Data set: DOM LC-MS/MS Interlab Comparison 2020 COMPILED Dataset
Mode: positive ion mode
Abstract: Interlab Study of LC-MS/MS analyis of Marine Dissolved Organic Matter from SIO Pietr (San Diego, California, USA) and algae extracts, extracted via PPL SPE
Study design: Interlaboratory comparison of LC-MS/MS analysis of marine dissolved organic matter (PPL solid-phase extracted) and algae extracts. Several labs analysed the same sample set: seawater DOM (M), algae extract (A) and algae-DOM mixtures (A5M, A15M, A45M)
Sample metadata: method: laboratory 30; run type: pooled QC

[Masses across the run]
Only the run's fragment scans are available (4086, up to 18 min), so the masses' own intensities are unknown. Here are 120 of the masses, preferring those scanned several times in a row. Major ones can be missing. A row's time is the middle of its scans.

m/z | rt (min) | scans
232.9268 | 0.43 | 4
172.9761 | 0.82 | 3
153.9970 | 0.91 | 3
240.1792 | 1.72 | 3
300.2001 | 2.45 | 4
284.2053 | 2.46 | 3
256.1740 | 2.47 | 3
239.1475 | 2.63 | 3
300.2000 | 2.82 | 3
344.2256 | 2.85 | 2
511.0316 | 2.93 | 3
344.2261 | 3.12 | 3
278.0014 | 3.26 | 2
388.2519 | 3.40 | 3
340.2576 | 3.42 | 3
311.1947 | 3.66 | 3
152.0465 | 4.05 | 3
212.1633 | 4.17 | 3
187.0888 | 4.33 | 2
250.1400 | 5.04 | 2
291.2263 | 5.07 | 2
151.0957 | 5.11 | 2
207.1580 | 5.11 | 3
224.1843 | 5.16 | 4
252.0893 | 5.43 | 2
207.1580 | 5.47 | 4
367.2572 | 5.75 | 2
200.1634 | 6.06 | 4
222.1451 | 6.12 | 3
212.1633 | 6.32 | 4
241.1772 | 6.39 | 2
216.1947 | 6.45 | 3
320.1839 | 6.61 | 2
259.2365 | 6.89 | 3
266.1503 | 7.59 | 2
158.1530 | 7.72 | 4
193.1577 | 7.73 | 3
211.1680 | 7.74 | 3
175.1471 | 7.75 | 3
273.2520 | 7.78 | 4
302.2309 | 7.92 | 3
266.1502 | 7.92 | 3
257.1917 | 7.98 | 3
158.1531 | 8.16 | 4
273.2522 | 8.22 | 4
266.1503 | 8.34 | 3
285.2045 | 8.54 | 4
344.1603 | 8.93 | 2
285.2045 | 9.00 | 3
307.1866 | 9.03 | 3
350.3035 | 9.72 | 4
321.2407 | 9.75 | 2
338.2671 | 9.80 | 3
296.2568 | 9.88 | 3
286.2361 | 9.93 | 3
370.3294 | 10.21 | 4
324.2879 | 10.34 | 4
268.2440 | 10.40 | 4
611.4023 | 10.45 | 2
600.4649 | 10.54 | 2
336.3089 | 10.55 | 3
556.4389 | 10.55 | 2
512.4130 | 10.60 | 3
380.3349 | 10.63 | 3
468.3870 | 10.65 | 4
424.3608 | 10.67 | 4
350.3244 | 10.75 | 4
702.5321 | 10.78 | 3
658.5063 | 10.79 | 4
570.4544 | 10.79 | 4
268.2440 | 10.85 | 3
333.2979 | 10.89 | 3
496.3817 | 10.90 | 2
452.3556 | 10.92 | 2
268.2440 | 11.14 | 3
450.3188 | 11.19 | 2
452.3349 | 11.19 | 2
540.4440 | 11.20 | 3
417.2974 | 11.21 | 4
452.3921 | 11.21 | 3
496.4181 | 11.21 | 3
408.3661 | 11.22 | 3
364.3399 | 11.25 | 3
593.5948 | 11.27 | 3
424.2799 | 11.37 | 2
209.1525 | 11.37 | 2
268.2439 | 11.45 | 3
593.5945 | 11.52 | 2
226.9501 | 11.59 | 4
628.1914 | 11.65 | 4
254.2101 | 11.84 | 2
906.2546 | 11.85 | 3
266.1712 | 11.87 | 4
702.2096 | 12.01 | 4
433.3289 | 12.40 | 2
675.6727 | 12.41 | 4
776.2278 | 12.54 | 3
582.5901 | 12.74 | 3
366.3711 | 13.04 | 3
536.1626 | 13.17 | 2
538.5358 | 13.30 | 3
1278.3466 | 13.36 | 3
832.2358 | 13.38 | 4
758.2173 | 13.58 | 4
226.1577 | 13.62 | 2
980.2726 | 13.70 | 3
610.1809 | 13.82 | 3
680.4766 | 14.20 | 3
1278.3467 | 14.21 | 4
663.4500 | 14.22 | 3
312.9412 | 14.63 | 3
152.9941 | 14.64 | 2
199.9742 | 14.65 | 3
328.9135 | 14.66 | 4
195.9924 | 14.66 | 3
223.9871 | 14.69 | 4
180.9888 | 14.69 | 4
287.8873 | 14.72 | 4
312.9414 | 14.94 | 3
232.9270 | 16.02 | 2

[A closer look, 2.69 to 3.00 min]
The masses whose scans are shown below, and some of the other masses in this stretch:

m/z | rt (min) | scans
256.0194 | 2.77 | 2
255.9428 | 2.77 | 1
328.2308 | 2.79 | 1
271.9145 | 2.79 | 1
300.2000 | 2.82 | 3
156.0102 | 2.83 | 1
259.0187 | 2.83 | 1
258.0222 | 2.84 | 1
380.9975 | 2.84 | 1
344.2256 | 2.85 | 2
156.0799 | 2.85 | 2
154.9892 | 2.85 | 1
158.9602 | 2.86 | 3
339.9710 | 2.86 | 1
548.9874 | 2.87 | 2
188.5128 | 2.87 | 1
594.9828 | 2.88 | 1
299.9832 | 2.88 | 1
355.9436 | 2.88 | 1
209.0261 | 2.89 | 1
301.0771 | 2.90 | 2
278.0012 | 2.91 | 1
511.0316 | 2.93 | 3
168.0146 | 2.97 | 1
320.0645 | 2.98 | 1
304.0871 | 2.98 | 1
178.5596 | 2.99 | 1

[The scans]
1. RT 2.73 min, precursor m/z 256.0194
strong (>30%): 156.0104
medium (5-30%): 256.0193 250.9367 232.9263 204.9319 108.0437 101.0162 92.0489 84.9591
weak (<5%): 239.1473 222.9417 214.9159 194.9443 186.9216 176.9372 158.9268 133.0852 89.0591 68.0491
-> [M+H]+ of C9H9N3O2S2: Sulfathiazole, Nc1ccc(S(=O)(=O)Nc2nccs2)cc1, or an isomer much like it. Estimated probability 0.99. Class: Benzene and substituted derivatives.
Peak assignments:
- 256.0193 = precursor
- 156.0104 = C6H6NO2S+
- 108.0437 = C6H6NO+
- 101.0162 = C3H5N2S+
- 92.0489 = C6H6N+
Candidates for C9H9N3O2S2 [M+H]+, with the chance of each:
- Sulfathiazole, Nc1ccc(S(=O)(=O)Nc2nccs2)cc1: 0.45
- not listed: 0.55

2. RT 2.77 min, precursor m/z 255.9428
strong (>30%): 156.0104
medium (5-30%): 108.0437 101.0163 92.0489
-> Reads as inorganic or metal-containing ion. This scan alone may not settle the call. Estimated probability 0.78.

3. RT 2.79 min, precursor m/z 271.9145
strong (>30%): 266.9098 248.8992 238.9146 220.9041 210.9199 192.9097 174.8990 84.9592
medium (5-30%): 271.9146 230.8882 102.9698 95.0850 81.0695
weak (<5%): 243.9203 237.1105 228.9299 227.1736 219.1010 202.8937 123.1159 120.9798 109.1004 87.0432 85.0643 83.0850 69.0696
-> Reads as inorganic or metal-containing ion. Estimated probability 0.80.

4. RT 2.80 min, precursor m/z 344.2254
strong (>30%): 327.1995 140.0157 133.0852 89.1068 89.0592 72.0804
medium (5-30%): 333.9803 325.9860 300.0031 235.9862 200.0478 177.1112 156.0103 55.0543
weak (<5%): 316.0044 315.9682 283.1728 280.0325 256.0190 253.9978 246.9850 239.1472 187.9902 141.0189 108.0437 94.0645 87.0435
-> Best ion formula, uncertain: C14H34NO8+. Estimated probability 0.89. Class: Organooxygen compounds. This scan alone may not settle the call.
Peak assignments:
- 327.1995 = C14H31O8+
- 283.1728 = C12H27O7+
- 177.1112 = C8H17O4+
- 133.0852 = C6H13O3+
- 89.0592 = C4H9O2+
- 55.0543 = C4H7+

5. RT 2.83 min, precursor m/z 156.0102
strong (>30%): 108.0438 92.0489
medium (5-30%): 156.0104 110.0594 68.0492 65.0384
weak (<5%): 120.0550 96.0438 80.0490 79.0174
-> Composition C6H6NO2S+; not identified further. Estimated probability 1.00. Class: Benzene and substituted derivatives.
Peak assignments:
- 156.0104 = precursor
- 108.0438 = C6H6NO+
- 92.0489 = C6H6N+
- 68.0492 = C4H6N+
- 65.0384 = C5H5+

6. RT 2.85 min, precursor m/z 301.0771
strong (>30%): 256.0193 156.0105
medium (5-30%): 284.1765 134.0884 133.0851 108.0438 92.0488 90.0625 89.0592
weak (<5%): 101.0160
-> Neutral losses: C2H7N to 256.0193. Low-mass fragments fit 133.0851 C6H13O3+, 108.0438 C6H6NO+, 92.0488 C6H6N+, 89.0592 C4H9O2+. Possible markers: 89.0592 (polyethylene glycol unit). Formula candidates: C11H17N4O2S2+, score 0.18.

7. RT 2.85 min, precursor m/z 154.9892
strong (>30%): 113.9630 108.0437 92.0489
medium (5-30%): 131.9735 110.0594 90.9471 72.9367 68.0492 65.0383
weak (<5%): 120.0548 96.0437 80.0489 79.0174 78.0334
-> Reads as inorganic or metal-containing ion. This scan alone may not settle the call. Estimated probability 0.78.

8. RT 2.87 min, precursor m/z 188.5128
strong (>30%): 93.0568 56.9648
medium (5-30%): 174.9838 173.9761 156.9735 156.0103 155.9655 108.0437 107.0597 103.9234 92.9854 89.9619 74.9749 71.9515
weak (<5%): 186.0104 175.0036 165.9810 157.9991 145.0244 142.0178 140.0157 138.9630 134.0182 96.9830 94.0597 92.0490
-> No confident match or formula.

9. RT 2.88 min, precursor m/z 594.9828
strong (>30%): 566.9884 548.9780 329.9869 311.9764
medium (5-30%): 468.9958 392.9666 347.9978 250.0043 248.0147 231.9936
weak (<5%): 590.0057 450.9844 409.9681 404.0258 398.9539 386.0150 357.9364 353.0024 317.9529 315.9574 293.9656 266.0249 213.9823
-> Neutral losses: CO to 566.9884, CH2O2 to 548.9780.

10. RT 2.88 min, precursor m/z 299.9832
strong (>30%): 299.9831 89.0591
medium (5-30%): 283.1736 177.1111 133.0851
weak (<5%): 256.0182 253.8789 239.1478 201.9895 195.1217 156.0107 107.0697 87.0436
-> Low-mass fragments fit 89.0591 C4H9O2+. Possible markers: 89.0591 (polyethylene glycol unit).

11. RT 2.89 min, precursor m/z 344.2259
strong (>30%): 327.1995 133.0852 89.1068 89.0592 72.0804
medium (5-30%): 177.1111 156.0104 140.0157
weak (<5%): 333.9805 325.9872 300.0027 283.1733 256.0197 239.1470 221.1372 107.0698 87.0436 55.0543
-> Composition C14H34NO8+; not identified further. Estimated probability 1.00. Class: Organooxygen compounds.
Peak assignments:
- 327.1995 = C14H31O8+
- 177.1111 = C8H17O4+
- 133.0852 = C6H13O3+
- 89.0592 = C4H9O2+

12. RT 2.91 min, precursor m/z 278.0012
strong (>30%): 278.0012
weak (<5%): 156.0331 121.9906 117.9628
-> Sulfathiazole, Nc1ccc(S(=O)(=O)Nc2nccs2)cc1; C9H9N3O2S2, [M+Na]+. No standard was run. Estimated probability 0.96. Class: Benzene and substituted derivatives.
Candidates for C9H9N3O2S2 [M+Na]+, with the chance of each:
- Sulfathiazole, Nc1ccc(S(=O)(=O)Nc2nccs2)cc1: 0.96
- not listed: 0.04

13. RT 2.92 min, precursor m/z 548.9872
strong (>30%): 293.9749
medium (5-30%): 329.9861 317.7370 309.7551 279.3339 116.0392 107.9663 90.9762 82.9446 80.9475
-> Appears at about the same time as scan 12, and the two masses fit one molecule, C9H9N3O2S2, as [M+Na]+ there and [2M+K]+ here. Going by this scan only: Reads as inorganic or metal-containing ion. Estimated probability 0.65.

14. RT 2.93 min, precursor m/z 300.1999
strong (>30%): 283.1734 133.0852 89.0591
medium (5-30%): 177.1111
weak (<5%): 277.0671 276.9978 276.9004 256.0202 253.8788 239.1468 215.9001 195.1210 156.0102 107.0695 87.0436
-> Hexaethylene glycol, OCCOCCOCCOCCOCCOCCO; C12H26O7, [M+NH4]+. No standard was run. Estimated probability 0.94. Class: Organooxygen compounds.
Peak assignments:
- 283.1734 = C12H27O7+
- 133.0852 = C6H13O3+
- 89.0591 = C4H9O2+
Candidates for C12H26O7 [M+NH4]+, with the chance of each:
- Hexaethylene glycol, OCCOCCOCCOCCOCCOCCO: 0.94
- not listed: 0.06

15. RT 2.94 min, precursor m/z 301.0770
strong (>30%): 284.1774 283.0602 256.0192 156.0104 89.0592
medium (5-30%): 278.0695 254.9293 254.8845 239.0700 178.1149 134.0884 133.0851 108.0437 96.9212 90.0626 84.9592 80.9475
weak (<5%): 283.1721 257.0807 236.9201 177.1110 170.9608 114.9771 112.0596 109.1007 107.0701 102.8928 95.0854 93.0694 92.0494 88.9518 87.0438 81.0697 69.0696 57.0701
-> Neutral losses: C2H7N to 256.0192. Low-mass fragments fit 133.0851 C6H13O3+, 108.0437 C6H6NO+, 89.0592 C4H9O2+. Possible markers: 133.0851 (polyethylene glycol unit), 89.0592 (polyethylene glycol unit).

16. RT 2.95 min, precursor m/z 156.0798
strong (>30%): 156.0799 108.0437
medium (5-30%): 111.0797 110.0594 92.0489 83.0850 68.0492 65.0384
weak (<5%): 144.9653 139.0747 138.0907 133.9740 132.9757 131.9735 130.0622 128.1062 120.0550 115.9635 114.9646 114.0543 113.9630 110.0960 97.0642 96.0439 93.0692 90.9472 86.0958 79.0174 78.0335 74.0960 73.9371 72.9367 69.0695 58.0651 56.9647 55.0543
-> Low-mass fragments fit 92.0489 C6H6N+, 74.0960 C4H12N+, 68.0492 C4H6N+, 65.0384 C5H5+.

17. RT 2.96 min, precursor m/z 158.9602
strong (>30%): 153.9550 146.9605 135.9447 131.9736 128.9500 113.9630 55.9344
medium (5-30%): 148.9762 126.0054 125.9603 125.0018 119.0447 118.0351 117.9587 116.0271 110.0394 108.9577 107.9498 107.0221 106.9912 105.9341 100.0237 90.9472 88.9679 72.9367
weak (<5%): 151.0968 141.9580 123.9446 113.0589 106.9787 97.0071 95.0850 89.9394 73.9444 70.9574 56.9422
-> Reads as inorganic or metal-containing ion. Estimated probability 0.80.

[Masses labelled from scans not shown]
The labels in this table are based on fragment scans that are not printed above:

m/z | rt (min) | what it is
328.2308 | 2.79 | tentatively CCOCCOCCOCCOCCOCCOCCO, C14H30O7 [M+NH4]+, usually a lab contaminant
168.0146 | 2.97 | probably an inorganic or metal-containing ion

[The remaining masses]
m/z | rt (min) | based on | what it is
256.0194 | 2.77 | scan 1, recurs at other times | Sulfathiazole or an isomer, C9H9N3O2S2 [M+H]+, often an added standard (perhaps background, or a peak's tail)
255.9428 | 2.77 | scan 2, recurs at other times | probably an inorganic or metal-containing ion (perhaps background, or a peak's tail)
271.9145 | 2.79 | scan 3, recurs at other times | probably an inorganic or metal-containing ion (perhaps background, or a peak's tail)
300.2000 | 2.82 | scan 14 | Hexaethylene glycol, C12H26O7 [M+NH4]+, usually a lab contaminant
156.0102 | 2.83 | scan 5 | C6H6NO2S+
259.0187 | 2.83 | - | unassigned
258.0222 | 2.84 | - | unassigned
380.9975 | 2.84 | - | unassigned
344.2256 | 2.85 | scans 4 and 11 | tentatively C14H34NO8+, in a PEG-type series, so probably a contaminant
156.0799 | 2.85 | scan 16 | unassigned
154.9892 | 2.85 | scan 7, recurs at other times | probably an inorganic or metal-containing ion (perhaps background, or a peak's tail)
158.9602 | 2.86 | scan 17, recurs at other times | probably an inorganic or metal-containing ion (perhaps background, or a peak's tail)
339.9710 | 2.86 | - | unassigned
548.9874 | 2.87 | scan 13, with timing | probably [2M+K]+ of the molecule that gives 278.0012 (Sulfathiazole), often an added standard
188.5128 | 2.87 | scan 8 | unassigned
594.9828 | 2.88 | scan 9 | unassigned
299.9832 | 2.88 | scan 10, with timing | probably [M+2Na-H]+ of the molecule that gives 278.0012 (Sulfathiazole), often an added standard
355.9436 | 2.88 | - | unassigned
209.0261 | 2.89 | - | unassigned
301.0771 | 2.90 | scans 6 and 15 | unassigned
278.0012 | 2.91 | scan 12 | Sulfathiazole, C9H9N3O2S2 [M+Na]+, often an added standard
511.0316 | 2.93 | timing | probably [2M+H]+ of the molecule that gives 278.0012 (Sulfathiazole), often an added standard
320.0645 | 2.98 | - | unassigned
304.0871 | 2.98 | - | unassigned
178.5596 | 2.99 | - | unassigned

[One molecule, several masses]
- At 2.91 min, 4 masses probably come from one molecule, Sulfathiazole (C9H9N3O2S2), often an added standard: 278.0012 [M+Na]+, 299.9832 [M+2Na-H]+, 511.0316 [2M+H]+ and 548.9874 [2M+K]+.